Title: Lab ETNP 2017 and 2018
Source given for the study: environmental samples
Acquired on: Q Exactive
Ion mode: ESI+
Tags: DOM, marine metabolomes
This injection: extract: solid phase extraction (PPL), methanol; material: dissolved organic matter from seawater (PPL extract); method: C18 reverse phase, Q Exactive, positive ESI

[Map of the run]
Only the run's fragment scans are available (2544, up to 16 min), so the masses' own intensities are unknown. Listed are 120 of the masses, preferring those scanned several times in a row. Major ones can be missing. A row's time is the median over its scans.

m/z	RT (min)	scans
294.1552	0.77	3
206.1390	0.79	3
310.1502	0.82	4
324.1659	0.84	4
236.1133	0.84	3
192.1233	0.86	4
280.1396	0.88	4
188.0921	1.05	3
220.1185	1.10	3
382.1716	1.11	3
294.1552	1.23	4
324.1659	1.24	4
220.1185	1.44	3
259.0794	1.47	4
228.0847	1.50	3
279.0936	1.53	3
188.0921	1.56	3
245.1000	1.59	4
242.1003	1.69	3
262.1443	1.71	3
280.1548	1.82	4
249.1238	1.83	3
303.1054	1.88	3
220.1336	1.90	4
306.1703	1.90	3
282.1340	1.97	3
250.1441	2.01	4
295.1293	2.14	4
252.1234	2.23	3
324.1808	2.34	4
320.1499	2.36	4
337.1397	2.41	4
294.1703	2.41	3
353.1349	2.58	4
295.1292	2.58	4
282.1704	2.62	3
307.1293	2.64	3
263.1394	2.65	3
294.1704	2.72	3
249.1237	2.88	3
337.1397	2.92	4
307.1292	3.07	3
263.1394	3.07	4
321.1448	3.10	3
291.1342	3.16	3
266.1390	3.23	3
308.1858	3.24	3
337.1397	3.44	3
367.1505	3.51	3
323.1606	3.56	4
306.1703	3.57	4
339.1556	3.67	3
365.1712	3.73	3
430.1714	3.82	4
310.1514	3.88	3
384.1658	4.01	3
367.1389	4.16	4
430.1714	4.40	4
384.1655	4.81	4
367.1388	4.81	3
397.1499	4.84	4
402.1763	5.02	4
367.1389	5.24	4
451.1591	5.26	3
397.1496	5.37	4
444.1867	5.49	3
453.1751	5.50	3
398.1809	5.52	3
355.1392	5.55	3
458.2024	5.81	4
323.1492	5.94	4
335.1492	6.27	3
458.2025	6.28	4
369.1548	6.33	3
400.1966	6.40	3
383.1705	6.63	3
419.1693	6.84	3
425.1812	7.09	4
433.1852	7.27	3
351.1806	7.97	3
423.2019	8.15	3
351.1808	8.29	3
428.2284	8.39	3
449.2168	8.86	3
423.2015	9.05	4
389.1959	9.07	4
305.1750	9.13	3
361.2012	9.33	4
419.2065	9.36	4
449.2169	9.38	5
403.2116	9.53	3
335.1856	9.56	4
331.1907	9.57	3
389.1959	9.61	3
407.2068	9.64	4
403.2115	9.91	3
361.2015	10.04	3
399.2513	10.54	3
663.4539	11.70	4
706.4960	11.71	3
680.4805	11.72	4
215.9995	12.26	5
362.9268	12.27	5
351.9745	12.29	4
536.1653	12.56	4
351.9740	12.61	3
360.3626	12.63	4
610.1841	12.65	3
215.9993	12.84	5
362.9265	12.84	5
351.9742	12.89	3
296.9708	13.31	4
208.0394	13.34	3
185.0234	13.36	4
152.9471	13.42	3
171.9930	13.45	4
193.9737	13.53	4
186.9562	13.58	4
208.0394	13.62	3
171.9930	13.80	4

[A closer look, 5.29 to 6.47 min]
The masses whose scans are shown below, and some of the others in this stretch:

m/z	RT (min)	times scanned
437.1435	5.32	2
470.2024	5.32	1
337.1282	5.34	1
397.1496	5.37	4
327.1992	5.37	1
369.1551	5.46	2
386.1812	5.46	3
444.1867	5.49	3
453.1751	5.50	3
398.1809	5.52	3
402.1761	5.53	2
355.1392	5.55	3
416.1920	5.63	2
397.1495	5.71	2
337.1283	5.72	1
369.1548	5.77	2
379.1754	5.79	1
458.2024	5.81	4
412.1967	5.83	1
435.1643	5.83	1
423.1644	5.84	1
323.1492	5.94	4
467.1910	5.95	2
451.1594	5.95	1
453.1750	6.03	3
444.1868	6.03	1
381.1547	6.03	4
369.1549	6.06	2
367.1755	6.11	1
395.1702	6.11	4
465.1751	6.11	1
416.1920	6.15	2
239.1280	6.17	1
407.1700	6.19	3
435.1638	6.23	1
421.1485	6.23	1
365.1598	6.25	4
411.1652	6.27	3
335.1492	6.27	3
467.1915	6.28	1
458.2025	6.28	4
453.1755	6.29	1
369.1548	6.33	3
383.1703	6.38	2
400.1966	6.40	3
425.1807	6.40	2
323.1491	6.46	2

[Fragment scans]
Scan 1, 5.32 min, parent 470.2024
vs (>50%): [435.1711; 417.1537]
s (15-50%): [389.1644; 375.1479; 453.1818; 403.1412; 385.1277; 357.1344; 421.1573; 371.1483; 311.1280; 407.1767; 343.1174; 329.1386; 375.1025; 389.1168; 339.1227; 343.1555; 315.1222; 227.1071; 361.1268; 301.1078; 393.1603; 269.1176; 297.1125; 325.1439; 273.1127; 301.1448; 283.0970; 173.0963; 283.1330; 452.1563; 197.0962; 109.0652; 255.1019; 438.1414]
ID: Ion C22H32NO10+, likely [M+NH4]+ of C22H28O10; structure open.

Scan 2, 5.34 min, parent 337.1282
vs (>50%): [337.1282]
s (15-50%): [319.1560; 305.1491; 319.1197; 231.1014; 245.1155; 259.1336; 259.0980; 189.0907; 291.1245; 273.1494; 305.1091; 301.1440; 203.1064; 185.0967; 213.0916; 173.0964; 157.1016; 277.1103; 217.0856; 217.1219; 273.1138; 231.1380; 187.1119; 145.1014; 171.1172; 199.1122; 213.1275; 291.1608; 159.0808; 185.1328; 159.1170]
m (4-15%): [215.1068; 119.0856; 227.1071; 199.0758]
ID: The ion is C17H21O7+. A better scan would help confirm this. (p = 0.97).
Peak assignments: 119.0856 = C9H11+ | 145.1014 = C11H13+ | 157.1016 = C12H13+ | 159.0808 = C11H11O+ | 159.1170 = C12H15+ | 171.1172 = C13H15+ | 173.0964 = C12H13O+ | 185.0967 = C13H13O+ | 185.1328 = C14H17+ | 187.1119 = C13H15O+ | 189.0907 = C12H13O2+ | 199.0758 = C13H11O2+ | 199.1122 = C14H15O+ | 203.1064 = C13H15O2+ | 213.0916 = C14H13O2+ | 213.1275 = C15H17O+ | 215.1068 = C14H15O2+ | 217.0856 = C13H13O3+ | 217.1219 = C14H17O2+ | 227.1071 = C15H15O2+ | 231.1014 = C14H15O3+ | 231.1380 = C15H19O2+ | 259.0980 = C15H15O4+ (loss of C2H6O3) | 259.1336 = C16H19O3+ (loss of CH2O4) | 337.1282 = precursor

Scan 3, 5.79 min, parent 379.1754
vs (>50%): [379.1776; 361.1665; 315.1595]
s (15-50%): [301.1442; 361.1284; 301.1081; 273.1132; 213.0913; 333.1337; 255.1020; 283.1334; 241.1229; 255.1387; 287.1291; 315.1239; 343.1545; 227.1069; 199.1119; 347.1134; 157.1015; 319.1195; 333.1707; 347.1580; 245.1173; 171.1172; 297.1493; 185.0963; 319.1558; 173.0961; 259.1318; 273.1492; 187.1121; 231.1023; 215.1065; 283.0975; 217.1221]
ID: The ion is C20H27O7+. (p = 1.00).
Peak assignments: 157.1015 = C12H13+ | 171.1172 = C13H15+ | 173.0961 = C12H13O+ | 185.0963 = C13H13O+ | 187.1121 = C13H15O+ | 199.1119 = C14H15O+ | 213.0913 = C14H13O2+ | 215.1065 = C14H15O2+ | 217.1221 = C14H17O2+ | 227.1069 = C15H15O2+ | 231.1023 = C14H15O3+ | 241.1229 = C16H17O2+ | 245.1173 = C15H17O3+ | 255.1387 = C17H19O2+ | 273.1132 = C16H17O4+ | 273.1492 = C17H21O3+ | 283.0975 = C17H15O4+ | 283.1334 = C18H19O3+ | 287.1291 = C17H19O4+ (loss of C3H8O3) | 297.1493 = C19H21O3+ | 301.1081 = C17H17O5+ | 301.1442 = C18H21O4+ (loss of C2H6O3) | 315.1239 = C18H19O5+ | 315.1595 = C19H23O4+ (loss of CH2O2 + H2O) | 319.1558 = C18H23O5+ (loss of C2H4O2) | 333.1337 = C18H21O6+ (loss of C2H6O) | 333.1707 = C19H25O5+ (loss of CH2O2) | 343.1545 = C20H23O5+ (loss of 2 H2O) | 361.1665 = C20H25O6+ (loss of H2O) | 379.1776 = precursor

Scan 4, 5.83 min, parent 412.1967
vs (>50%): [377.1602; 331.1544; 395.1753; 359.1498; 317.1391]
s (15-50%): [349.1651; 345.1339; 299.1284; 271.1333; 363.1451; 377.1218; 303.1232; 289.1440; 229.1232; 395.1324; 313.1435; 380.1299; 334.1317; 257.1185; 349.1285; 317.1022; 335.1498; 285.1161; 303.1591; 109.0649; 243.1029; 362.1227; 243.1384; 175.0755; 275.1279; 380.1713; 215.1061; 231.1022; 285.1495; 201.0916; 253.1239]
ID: Ion C20H30NO8+, likely [M+NH4]+ of C20H26O8; structure open. (p = 0.97).
Peak assignments: 109.0649 = C7H9O+ | 175.0755 = C11H11O2+ | 201.0916 = C13H13O2+ | 215.1061 = C14H15O2+ | 229.1232 = C15H17O2+ | 231.1022 = C14H15O3+ | 243.1384 = C16H19O2+ | 271.1333 = C17H19O3+ | 275.1279 = C16H19O4+ | 285.1495 = C18H21O3+ | 289.1440 = C17H21O4+ | 299.1284 = C18H19O4+ | 303.1232 = C17H19O5+ | 303.1591 = C18H23O4+ | 313.1435 = C19H21O4+ | 317.1022 = C17H17O6+ | 317.1391 = C18H21O5+ | 331.1544 = C19H23O5+ | 335.1498 = C18H23O6+ (loss of C2H7NO2) | 345.1339 = C19H21O6+ | 349.1285 = C18H21O7+ | 349.1651 = C19H25O6+ (loss of CH5NO2) | 359.1498 = C20H23O6+ (loss of 2 H2O + NH3) | 363.1451 = C19H23O7+ | 377.1602 = C20H25O7+ (loss of H2O + NH3) | 380.1713 = C19H26NO7+ (loss of CH4O)

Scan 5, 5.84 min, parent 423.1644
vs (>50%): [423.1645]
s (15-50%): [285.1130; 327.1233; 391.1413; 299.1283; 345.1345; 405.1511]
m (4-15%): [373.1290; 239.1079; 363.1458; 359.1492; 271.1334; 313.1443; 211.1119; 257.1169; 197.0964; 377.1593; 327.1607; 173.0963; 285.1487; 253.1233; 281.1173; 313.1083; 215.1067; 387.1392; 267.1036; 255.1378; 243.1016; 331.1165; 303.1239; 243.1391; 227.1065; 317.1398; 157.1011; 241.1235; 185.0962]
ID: The ion is C21H27O9+. (p = 1.00).
Peak assignments: 157.1011 = C12H13+ | 173.0963 = C12H13O+ | 185.0962 = C13H13O+ | 197.0964 = C14H13O+ | 211.1119 = C15H15O+ | 215.1067 = C14H15O2+ | 227.1065 = C15H15O2+ | 239.1079 = C16H15O2+ | 241.1235 = C16H17O2+ | 243.1016 = C15H15O3+ | 243.1391 = C16H19O2+ | 253.1233 = C17H17O2+ | 255.1378 = C17H19O2+ | 257.1169 = C16H17O3+ | 271.1334 = C17H19O3+ | 281.1173 = C18H17O3+ | 285.1130 = C17H17O4+ | 285.1487 = C18H21O3+ | 299.1283 = C18H19O4+ | 303.1239 = C17H19O5+ | 313.1083 = C18H17O5+ | 313.1443 = C19H21O4+ | 317.1398 = C18H21O5+ | 327.1233 = C19H19O5+ | 327.1607 = C20H23O4+ (loss of CH4O5) | 345.1345 = C19H21O6+ (loss of C2H6O3) | 359.1492 = C20H23O6+ (loss of CH2O2 + H2O) | 363.1458 = C19H23O7+ (loss of C2H4O2) | 373.1290 = C20H21O7+ | 377.1593 = C20H25O7+ (loss of CH2O2) | 423.1645 = precursor

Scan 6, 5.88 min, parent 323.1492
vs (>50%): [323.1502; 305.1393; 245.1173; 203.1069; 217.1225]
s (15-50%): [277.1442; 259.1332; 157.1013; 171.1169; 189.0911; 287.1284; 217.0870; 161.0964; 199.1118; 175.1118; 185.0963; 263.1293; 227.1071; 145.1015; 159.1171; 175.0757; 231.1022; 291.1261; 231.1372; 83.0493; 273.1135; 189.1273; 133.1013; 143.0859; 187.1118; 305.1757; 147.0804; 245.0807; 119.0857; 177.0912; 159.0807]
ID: The ion is C17H23O6+. (p = 1.00).
Peak assignments: 83.0493 = C5H7O+ | 119.0857 = C9H11+ | 133.1013 = C10H13+ | 143.0859 = C11H11+ | 145.1015 = C11H13+ | 147.0804 = C10H11O+ | 157.1013 = C12H13+ | 159.0807 = C11H11O+ | 159.1171 = C12H15+ | 161.0964 = C11H13O+ | 171.1169 = C13H15+ | 175.0757 = C11H11O2+ | 175.1118 = C12H15O+ | 177.0912 = C11H13O2+ | 185.0963 = C13H13O+ | 187.1118 = C13H15O+ | 189.0911 = C12H13O2+ | 189.1273 = C13H17O+ | 199.1118 = C14H15O+ | 203.1069 = C13H15O2+ | 217.0870 = C13H13O3+ | 217.1225 = C14H17O2+ | 227.1071 = C15H15O2+ | 231.1022 = C14H15O3+ (loss of C3H8O3) | 245.0807 = C14H13O4+ | 245.1173 = C15H17O3+ (loss of C2H6O3) | 259.1332 = C16H19O3+ (loss of CH2O2 + H2O) | 273.1135 = C16H17O4+ | 277.1442 = C16H21O4+ (loss of CH2O2) | 287.1284 = C17H19O4+ (loss of 2 H2O) | 305.1393 = C17H21O5+ (loss of H2O) | 323.1502 = precursor

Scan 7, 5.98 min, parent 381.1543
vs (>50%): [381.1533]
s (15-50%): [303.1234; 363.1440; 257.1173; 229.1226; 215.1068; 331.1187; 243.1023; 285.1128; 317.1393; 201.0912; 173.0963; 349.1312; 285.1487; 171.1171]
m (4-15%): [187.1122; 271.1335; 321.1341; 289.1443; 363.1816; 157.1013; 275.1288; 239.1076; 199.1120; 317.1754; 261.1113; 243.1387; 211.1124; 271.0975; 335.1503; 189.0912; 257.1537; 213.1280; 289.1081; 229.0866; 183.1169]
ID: The ion is C19H25O8+. (p = 1.00).
Peak assignments: 157.1013 = C12H13+ | 171.1171 = C13H15+ | 173.0963 = C12H13O+ | 183.1169 = C14H15+ | 187.1122 = C13H15O+ | 189.0912 = C12H13O2+ | 199.1120 = C14H15O+ | 201.0912 = C13H13O2+ | 211.1124 = C15H15O+ | 213.1280 = C15H17O+ | 215.1068 = C14H15O2+ | 229.0866 = C14H13O3+ | 229.1226 = C15H17O2+ | 239.1076 = C16H15O2+ | 243.1023 = C15H15O3+ | 243.1387 = C16H19O2+ | 257.1173 = C16H17O3+ | 257.1537 = C17H21O2+ | 271.0975 = C16H15O4+ | 271.1335 = C17H19O3+ | 275.1288 = C16H19O4+ | 285.1128 = C17H17O4+ | 285.1487 = C18H21O3+ (loss of CH4O5) | 289.1081 = C16H17O5+ (loss of C3H8O3) | 289.1443 = C17H21O4+ (loss of C2H4O4) | 303.1234 = C17H19O5+ (loss of C2H6O3) | 317.1393 = C18H21O5+ (loss of CH2O2 + H2O) | 321.1341 = C17H21O6+ (loss of C2H4O2) | 331.1187 = C18H19O6+ | 335.1503 = C18H23O6+ (loss of CH2O2) | 363.1440 = C19H23O7+ (loss of H2O) | 381.1533 = precursor

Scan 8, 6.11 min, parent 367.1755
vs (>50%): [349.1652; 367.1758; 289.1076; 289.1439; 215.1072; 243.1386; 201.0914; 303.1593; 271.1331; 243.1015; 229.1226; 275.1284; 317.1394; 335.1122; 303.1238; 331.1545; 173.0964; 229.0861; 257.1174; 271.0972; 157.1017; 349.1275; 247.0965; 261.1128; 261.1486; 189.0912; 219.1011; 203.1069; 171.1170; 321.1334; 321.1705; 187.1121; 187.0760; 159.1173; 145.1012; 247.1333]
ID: The ion is C19H27O7+. (p = 0.99).
Peak assignments: 145.1012 = C11H13+ | 157.1017 = C12H13+ | 159.1173 = C12H15+ | 171.1170 = C13H15+ | 173.0964 = C12H13O+ | 187.0760 = C12H11O2+ | 187.1121 = C13H15O+ | 189.0912 = C12H13O2+ | 201.0914 = C13H13O2+ | 203.1069 = C13H15O2+ | 215.1072 = C14H15O2+ | 219.1011 = C13H15O3+ | 229.1226 = C15H17O2+ | 243.1386 = C16H19O2+ | 247.0965 = C14H15O4+ | 247.1333 = C15H19O3+ | 257.1174 = C16H17O3+ | 261.1128 = C15H17O4+ | 261.1486 = C16H21O3+ | 271.0972 = C16H15O4+ | 271.1331 = C17H19O3+ | 275.1284 = C16H19O4+ (loss of C3H8O3) | 289.1076 = C16H17O5+ | 289.1439 = C17H21O4+ (loss of C2H6O3) | 303.1238 = C17H19O5+ | 303.1593 = C18H23O4+ (loss of CH2O2 + H2O) | 317.1394 = C18H21O5+ | 321.1334 = C17H21O6+ (loss of C2H6O) | 321.1705 = C18H25O5+ (loss of CH2O2) | 331.1545 = C19H23O5+ (loss of 2 H2O) | 349.1652 = C19H25O6+ (loss of H2O) | 367.1758 = precursor

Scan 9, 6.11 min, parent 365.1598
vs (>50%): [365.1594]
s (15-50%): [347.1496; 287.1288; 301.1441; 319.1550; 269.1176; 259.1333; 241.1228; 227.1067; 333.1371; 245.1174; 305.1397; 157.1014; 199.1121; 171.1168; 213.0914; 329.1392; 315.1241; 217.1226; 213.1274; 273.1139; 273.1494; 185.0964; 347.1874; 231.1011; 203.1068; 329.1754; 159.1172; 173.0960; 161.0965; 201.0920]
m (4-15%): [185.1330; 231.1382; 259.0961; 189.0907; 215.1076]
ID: The ion is C19H25O7+. (p = 1.00).
Peak assignments: 157.1014 = C12H13+ | 159.1172 = C12H15+ | 161.0965 = C11H13O+ | 171.1168 = C13H15+ | 173.0960 = C12H13O+ | 185.0964 = C13H13O+ | 185.1330 = C14H17+ | 189.0907 = C12H13O2+ | 199.1121 = C14H15O+ | 201.0920 = C13H13O2+ | 203.1068 = C13H15O2+ | 213.0914 = C14H13O2+ | 213.1274 = C15H17O+ | 215.1076 = C14H15O2+ | 217.1226 = C14H17O2+ | 227.1067 = C15H15O2+ | 231.1011 = C14H15O3+ | 231.1382 = C15H19O2+ | 241.1228 = C16H17O2+ | 245.1174 = C15H17O3+ | 259.0961 = C15H15O4+ | 259.1333 = C16H19O3+ | 269.1176 = C17H17O3+ | 273.1494 = C17H21O3+ (loss of C2H4O4) | 287.1288 = C17H19O4+ (loss of C2H6O3) | 301.1441 = C18H21O4+ (loss of CH2O2 + H2O) | 305.1397 = C17H21O5+ (loss of C2H4O2) | 315.1241 = C18H19O5+ | 319.1550 = C18H23O5+ (loss of CH2O2) | 329.1392 = C19H21O5+ (loss of 2 H2O) | 347.1496 = C19H23O6+ (loss of H2O) | 365.1594 = precursor

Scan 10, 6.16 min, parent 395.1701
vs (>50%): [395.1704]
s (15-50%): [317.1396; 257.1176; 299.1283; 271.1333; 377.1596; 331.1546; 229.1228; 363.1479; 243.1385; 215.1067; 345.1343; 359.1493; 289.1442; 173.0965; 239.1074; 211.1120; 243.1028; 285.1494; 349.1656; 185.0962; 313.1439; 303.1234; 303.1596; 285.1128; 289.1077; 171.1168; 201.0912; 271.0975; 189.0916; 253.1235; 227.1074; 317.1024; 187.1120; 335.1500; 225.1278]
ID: The ion is C20H27O8+. (p = 1.00).
Peak assignments: 171.1168 = C13H15+ | 173.0965 = C12H13O+ | 185.0962 = C13H13O+ | 187.1120 = C13H15O+ | 189.0916 = C12H13O2+ | 201.0912 = C13H13O2+ | 211.1120 = C15H15O+ | 215.1067 = C14H15O2+ | 225.1278 = C16H17O+ | 227.1074 = C15H15O2+ | 229.1228 = C15H17O2+ | 243.1028 = C15H15O3+ | 243.1385 = C16H19O2+ | 253.1235 = C17H17O2+ | 257.1176 = C16H17O3+ | 271.1333 = C17H19O3+ | 285.1128 = C17H17O4+ | 285.1494 = C18H21O3+ | 289.1077 = C16H17O5+ | 289.1442 = C17H21O4+ | 299.1283 = C18H19O4+ | 303.1234 = C17H19O5+ (loss of C3H8O3) | 303.1596 = C18H23O4+ (loss of C2H4O4) | 313.1439 = C19H21O4+ | 317.1024 = C17H17O6+ | 317.1396 = C18H21O5+ (loss of C2H6O3) | 331.1546 = C19H23O5+ (loss of CH2O2 + H2O) | 335.1500 = C18H23O6+ (loss of C2H4O2) | 345.1343 = C19H21O6+ | 349.1656 = C19H25O6+ (loss of CH2O2) | 359.1493 = C20H23O6+ (loss of 2 H2O) | 377.1596 = C20H25O7+ (loss of H2O) | 395.1704 = precursor

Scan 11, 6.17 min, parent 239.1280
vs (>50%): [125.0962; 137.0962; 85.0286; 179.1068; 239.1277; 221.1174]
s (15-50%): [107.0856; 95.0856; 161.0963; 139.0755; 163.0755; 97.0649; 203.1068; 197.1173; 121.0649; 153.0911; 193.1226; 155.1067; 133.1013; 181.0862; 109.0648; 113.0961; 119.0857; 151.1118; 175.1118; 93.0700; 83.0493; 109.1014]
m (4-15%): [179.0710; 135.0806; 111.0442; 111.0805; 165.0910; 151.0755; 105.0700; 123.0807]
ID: Ion C13H19O4+, likely [M+H]+ of C13H18O4; structure open. (p = 0.96).
Peak assignments: 83.0493 = C5H7O+ | 85.0286 = C4H5O2+ | 93.0700 = C7H9+ | 95.0856 = C7H11+ | 97.0649 = C6H9O+ | 105.0700 = C8H9+ | 107.0856 = C8H11+ | 109.0648 = C7H9O+ | 109.1014 = C8H13+ | 111.0442 = C6H7O2+ | 111.0805 = C7H11O+ | 113.0961 = C7H13O+ | 119.0857 = C9H11+ | 121.0649 = C8H9O+ | 123.0807 = C8H11O+ | 125.0962 = C8H13O+ | 133.1013 = C10H13+ | 135.0806 = C9H11O+ | 137.0962 = C9H13O+ | 139.0755 = C8H11O2+ | 151.0755 = C9H11O2+ (loss of C4H8O2) | 151.1118 = C10H15O+ (loss of C3H4O3) | 153.0911 = C9H13O2+ (loss of C4H6O2) | 155.1067 = C9H15O2+ (loss of C4H4O2) | 161.0963 = C11H13O+ (loss of C2H6O3) | 163.0755 = C10H11O2+ (loss of C3H8O2) | 165.0910 = C10H13O2+ (loss of C3H6O2) | 175.1118 = C12H15O+ (loss of CH2O2 + H2O) | 179.0710 = C10H11O3+ (loss of C3H8O) | 179.1068 = C11H15O2+ (loss of C2H4O2) | 181.0862 = C10H13O3+ (loss of C3H6O) | 193.1226 = C12H17O2+ (loss of CH2O2) | 197.1173 = C11H17O3+ (loss of C2H2O) | 203.1068 = C13H15O2+ (loss of 2 H2O) | 221.1174 = C13H17O3+ (loss of H2O) | 239.1277 = precursor

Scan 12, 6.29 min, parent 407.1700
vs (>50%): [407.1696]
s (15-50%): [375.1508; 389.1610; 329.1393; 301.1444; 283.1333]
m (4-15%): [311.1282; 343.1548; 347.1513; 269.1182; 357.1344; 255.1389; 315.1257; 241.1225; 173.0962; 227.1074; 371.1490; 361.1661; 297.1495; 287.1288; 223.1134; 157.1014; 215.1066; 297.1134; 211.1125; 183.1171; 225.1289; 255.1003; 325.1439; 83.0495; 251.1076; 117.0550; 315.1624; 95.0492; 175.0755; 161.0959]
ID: Ion C21H27O8+, likely [M+H]+ of C21H26O8; structure open. (p = 0.83).
Peak assignments: 83.0495 = C5H7O+ | 95.0492 = C6H7O+ | 117.0550 = C5H9O3+ | 157.1014 = C12H13+ | 161.0959 = C11H13O+ | 173.0962 = C12H13O+ | 175.0755 = C11H11O2+ | 183.1171 = C14H15+ | 211.1125 = C15H15O+ | 215.1066 = C14H15O2+ | 227.1074 = C15H15O2+ | 241.1225 = C16H17O2+ | 255.1389 = C17H19O2+ | 269.1182 = C17H17O3+ | 283.1333 = C18H19O3+ | 287.1288 = C17H19O4+ | 297.1134 = C18H17O4+ | 297.1495 = C19H21O3+ | 301.1444 = C18H21O4+ | 311.1282 = C19H19O4+ | 325.1439 = C20H21O4+ | 329.1393 = C19H21O5+ (loss of C2H6O3) | 343.1548 = C20H23O5+ (loss of CH2O2 + H2O) | 357.1344 = C20H21O6+ | 361.1661 = C20H25O6+ (loss of CH2O2) | 371.1490 = C21H23O6+ (loss of 2 H2O) | 389.1610 = C21H25O7+ (loss of H2O) | 407.1696 = precursor
Ranked candidates for C21H26O8 [M+H]+: Ailantinol A, COC(=O)C(C)C1CC(=O)OC2CC3C(C)=CC(=O)C(O)C3(C)C3C(=O)OCC213 (0.19) | COC(=O)CC1C(C)C(=O)OC2CC3C(C)=CC(=O)C(O)C3(C)C3C(=O)OCC213 (0.03) | other (0.78)

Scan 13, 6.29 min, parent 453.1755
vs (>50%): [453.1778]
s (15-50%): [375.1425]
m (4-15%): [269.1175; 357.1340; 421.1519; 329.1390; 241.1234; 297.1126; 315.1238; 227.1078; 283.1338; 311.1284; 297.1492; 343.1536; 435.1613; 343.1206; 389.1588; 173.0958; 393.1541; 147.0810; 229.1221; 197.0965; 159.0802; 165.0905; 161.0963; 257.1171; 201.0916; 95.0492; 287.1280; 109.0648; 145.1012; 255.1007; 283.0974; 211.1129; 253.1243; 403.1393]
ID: Ion C22H29O10+, likely [M+H]+ of C22H28O10; structure open. (p = 0.83).
Peak assignments: 95.0492 = C6H7O+ | 109.0648 = C7H9O+ | 145.1012 = C11H13+ | 147.0810 = C10H11O+ | 159.0802 = C11H11O+ | 161.0963 = C11H13O+ | 165.0905 = C10H13O2+ | 173.0958 = C12H13O+ | 197.0965 = C14H13O+ | 201.0916 = C13H13O2+ | 211.1129 = C15H15O+ | 227.1078 = C15H15O2+ | 229.1221 = C15H17O2+ | 241.1234 = C16H17O2+ | 257.1171 = C16H17O3+ | 269.1175 = C17H17O3+ | 283.1338 = C18H19O3+ | 287.1280 = C17H19O4+ | 297.1492 = C19H21O3+ | 311.1284 = C19H19O4+ | 315.1238 = C18H19O5+ | 329.1390 = C19H21O5+ | 343.1536 = C20H23O5+ | 357.1340 = C20H21O6+ | 389.1588 = C21H25O7+ (loss of CH2O2 + H2O) | 393.1541 = C20H25O8+ (loss of C2H4O2) | 403.1393 = C21H23O8+ | 453.1778 = precursor

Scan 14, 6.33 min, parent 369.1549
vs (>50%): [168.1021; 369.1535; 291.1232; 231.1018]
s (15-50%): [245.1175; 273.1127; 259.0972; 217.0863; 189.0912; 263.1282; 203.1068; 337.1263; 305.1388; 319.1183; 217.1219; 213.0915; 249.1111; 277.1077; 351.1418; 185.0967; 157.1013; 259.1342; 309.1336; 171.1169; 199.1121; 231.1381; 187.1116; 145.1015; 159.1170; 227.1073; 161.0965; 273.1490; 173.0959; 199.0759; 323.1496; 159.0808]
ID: Ion C18H25O8+, likely [M+H]+ of C18H24O8; structure open. (p = 0.88).
Peak assignments: 145.1015 = C11H13+ | 157.1013 = C12H13+ | 159.0808 = C11H11O+ | 159.1170 = C12H15+ | 161.0965 = C11H13O+ | 171.1169 = C13H15+ | 173.0959 = C12H13O+ | 185.0967 = C13H13O+ | 187.1116 = C13H15O+ | 189.0912 = C12H13O2+ | 199.0759 = C13H11O2+ | 199.1121 = C14H15O+ | 203.1068 = C13H15O2+ | 217.0863 = C13H13O3+ | 217.1219 = C14H17O2+ | 227.1073 = C15H15O2+ | 231.1018 = C14H15O3+ | 231.1381 = C15H19O2+ | 245.1175 = C15H17O3+ | 259.0972 = C15H15O4+ | 259.1342 = C16H19O3+ | 263.1282 = C15H19O4+ | 273.1127 = C16H17O4+ | 273.1490 = C17H21O3+ (loss of CH4O5) | 277.1077 = C15H17O5+ (loss of C3H8O3) | 291.1232 = C16H19O5+ (loss of C2H6O3) | 305.1388 = C17H21O5+ (loss of CH2O2 + H2O) | 309.1336 = C16H21O6+ (loss of C2H4O2) | 319.1183 = C17H19O6+ | 323.1496 = C17H23O6+ (loss of CH2O2) | 369.1535 = precursor

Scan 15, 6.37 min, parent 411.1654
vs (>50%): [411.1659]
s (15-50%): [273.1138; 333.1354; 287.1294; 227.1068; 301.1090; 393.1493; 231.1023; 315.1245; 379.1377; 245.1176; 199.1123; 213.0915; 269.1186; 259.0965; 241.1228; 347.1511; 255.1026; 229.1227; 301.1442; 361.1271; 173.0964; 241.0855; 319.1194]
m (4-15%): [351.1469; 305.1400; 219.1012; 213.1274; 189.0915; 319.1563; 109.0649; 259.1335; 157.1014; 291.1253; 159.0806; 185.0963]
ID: Ion C20H27O9+, likely [M+H]+ of C20H26O9; structure open. (p = 0.94).
Peak assignments: 109.0649 = C7H9O+ | 157.1014 = C12H13+ | 159.0806 = C11H11O+ | 173.0964 = C12H13O+ | 185.0963 = C13H13O+ | 189.0915 = C12H13O2+ | 199.1123 = C14H15O+ | 213.0915 = C14H13O2+ | 213.1274 = C15H17O+ | 219.1012 = C13H15O3+ | 227.1068 = C15H15O2+ | 229.1227 = C15H17O2+ | 231.1023 = C14H15O3+ | 241.1228 = C16H17O2+ | 245.1176 = C15H17O3+ | 259.0965 = C15H15O4+ | 259.1335 = C16H19O3+ | 269.1186 = C17H17O3+ | 287.1294 = C17H19O4+ | 301.1442 = C18H21O4+ | 305.1400 = C17H21O5+ | 315.1245 = C18H19O5+ | 319.1194 = C17H19O6+ (loss of C3H8O3) | 411.1659 = precursor

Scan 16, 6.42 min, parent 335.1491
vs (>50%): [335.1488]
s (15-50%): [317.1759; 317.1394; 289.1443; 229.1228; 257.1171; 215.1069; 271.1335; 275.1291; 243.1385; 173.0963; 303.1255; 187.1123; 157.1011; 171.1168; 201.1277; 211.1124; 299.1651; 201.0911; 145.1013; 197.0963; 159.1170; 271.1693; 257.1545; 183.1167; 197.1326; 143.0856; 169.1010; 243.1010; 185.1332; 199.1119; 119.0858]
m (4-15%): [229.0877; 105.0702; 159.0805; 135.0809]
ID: Ion C18H23O6+, likely [M+H]+ of C18H22O6; structure open. (p = 0.73).
Peak assignments: 105.0702 = C8H9+ | 119.0858 = C9H11+ | 135.0809 = C9H11O+ | 143.0856 = C11H11+ | 145.1013 = C11H13+ | 157.1011 = C12H13+ | 159.0805 = C11H11O+ | 159.1170 = C12H15+ | 169.1010 = C13H13+ | 171.1168 = C13H15+ | 173.0963 = C12H13O+ | 183.1167 = C14H15+ | 185.1332 = C14H17+ | 187.1123 = C13H15O+ | 197.0963 = C14H13O+ | 197.1326 = C15H17+ | 199.1119 = C14H15O+ | 201.0911 = C13H13O2+ | 201.1277 = C14H17O+ | 211.1124 = C15H15O+ | 215.1069 = C14H15O2+ | 229.1228 = C15H17O2+ | 243.1010 = C15H15O3+ (loss of C3H8O3) | 243.1385 = C16H19O2+ (loss of C2H4O4) | 257.1171 = C16H17O3+ (loss of C2H6O3) | 257.1545 = C17H21O2+ (loss of CH2O4) | 271.1335 = C17H19O3+ (loss of CH2O2 + H2O) | 275.1291 = C16H19O4+ (loss of C2H4O2) | 289.1443 = C17H21O4+ (loss of CH2O2) | 317.1394 = C18H21O5+ (loss of H2O) | 335.1488 = precursor

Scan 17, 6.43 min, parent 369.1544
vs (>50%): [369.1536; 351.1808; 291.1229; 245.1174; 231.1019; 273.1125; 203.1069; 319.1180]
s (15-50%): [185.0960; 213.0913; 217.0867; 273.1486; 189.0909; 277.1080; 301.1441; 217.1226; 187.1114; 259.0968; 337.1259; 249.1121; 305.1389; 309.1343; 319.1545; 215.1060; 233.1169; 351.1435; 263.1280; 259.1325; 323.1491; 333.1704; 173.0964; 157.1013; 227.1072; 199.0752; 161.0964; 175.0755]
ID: Ion C18H25O8+, likely [M+H]+ of C18H24O8; structure open. (p = 0.88).
Peak assignments: 157.1013 = C12H13+ | 161.0964 = C11H13O+ | 173.0964 = C12H13O+ | 175.0755 = C11H11O2+ | 185.0960 = C13H13O+ | 187.1114 = C13H15O+ | 189.0909 = C12H13O2+ | 199.0752 = C13H11O2+ | 203.1069 = C13H15O2+ | 217.0867 = C13H13O3+ | 217.1226 = C14H17O2+ | 227.1072 = C15H15O2+ | 231.1019 = C14H15O3+ | 233.1169 = C14H17O3+ | 245.1174 = C15H17O3+ | 249.1121 = C14H17O4+ | 259.0968 = C15H15O4+ | 259.1325 = C16H19O3+ | 263.1280 = C15H19O4+ | 273.1125 = C16H17O4+ | 273.1486 = C17H21O3+ (loss of CH4O5) | 277.1080 = C15H17O5+ (loss of C3H8O3) | 291.1229 = C16H19O5+ (loss of C2H6O3) | 305.1389 = C17H21O5+ (loss of CH2O2 + H2O) | 309.1343 = C16H21O6+ (loss of C2H4O2) | 319.1180 = C17H19O6+ | 323.1491 = C17H23O6+ (loss of CH2O2) | 351.1435 = C18H23O7+ (loss of H2O) | 369.1536 = precursor

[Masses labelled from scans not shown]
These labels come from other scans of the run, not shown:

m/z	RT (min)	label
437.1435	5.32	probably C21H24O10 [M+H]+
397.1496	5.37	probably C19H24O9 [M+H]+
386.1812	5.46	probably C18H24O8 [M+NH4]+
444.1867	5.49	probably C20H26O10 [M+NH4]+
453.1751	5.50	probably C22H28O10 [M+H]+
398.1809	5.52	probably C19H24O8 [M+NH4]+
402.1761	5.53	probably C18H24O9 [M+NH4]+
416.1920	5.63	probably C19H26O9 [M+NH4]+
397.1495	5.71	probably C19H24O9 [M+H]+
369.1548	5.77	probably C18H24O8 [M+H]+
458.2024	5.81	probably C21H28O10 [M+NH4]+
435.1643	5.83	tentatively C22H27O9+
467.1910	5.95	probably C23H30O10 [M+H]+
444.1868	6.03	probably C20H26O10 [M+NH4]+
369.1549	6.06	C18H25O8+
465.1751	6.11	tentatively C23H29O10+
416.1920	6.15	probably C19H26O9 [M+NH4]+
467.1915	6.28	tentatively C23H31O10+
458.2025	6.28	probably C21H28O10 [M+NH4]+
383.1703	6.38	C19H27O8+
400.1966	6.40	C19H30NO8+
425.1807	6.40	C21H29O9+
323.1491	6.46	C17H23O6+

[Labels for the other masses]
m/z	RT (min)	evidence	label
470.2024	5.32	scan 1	probably C22H28O10 [M+NH4]+
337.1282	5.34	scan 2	probably C17H21O7+
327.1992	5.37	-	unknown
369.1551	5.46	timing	probably [M+H]+ of the molecule that gives 386.1812 (C18H24O8)
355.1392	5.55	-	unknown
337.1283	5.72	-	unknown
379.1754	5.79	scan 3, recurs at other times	C20H27O7+ (perhaps background, or a peak's tail)
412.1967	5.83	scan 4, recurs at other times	probably C20H26O8 [M+NH4]+ (perhaps background, or a peak's tail)
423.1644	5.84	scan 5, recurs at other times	C21H27O9+ (perhaps background, or a peak's tail)
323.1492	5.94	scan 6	C17H23O6+
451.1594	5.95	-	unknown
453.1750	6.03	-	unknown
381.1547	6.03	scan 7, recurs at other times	C19H25O8+ (perhaps background, or a peak's tail)
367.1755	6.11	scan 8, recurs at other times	C19H27O7+ (perhaps background, or a peak's tail)
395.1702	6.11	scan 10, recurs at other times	C20H27O8+ (perhaps background, or a peak's tail)
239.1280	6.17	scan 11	probably C13H18O4 [M+H]+
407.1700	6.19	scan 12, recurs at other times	probably C21H26O8 [M+H]+ (perhaps background, or a peak's tail)
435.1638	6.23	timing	probably [M+H-H2O]+ of the molecule that gives 453.1755 (C22H28O10)
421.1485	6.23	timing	probably [M+Na]+ of the molecule that gives 416.1920 (C19H26O9)
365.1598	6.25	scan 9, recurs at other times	C19H25O7+ (perhaps background, or a peak's tail)
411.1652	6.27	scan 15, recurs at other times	probably C20H26O9 [M+H]+ (perhaps background, or a peak's tail)
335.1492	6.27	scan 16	probably C18H22O6 [M+H]+
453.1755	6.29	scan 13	probably C22H28O10 [M+H]+
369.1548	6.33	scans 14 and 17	probably C18H24O8 [M+H]+

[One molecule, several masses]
- At 5.46 min, 2 masses probably come from one molecule, C18H24O8: 386.1812 [M+NH4]+ and 369.1551 [M+H]+.
- At 6.15 min, 2 masses probably come from one molecule, C19H26O9: 416.1920 [M+NH4]+ and 421.1485 [M+Na]+.
- At 6.29 min, 2 masses probably come from one molecule, C22H28O10: 453.1755 [M+H]+ and 435.1638 [M+H-H2O]+.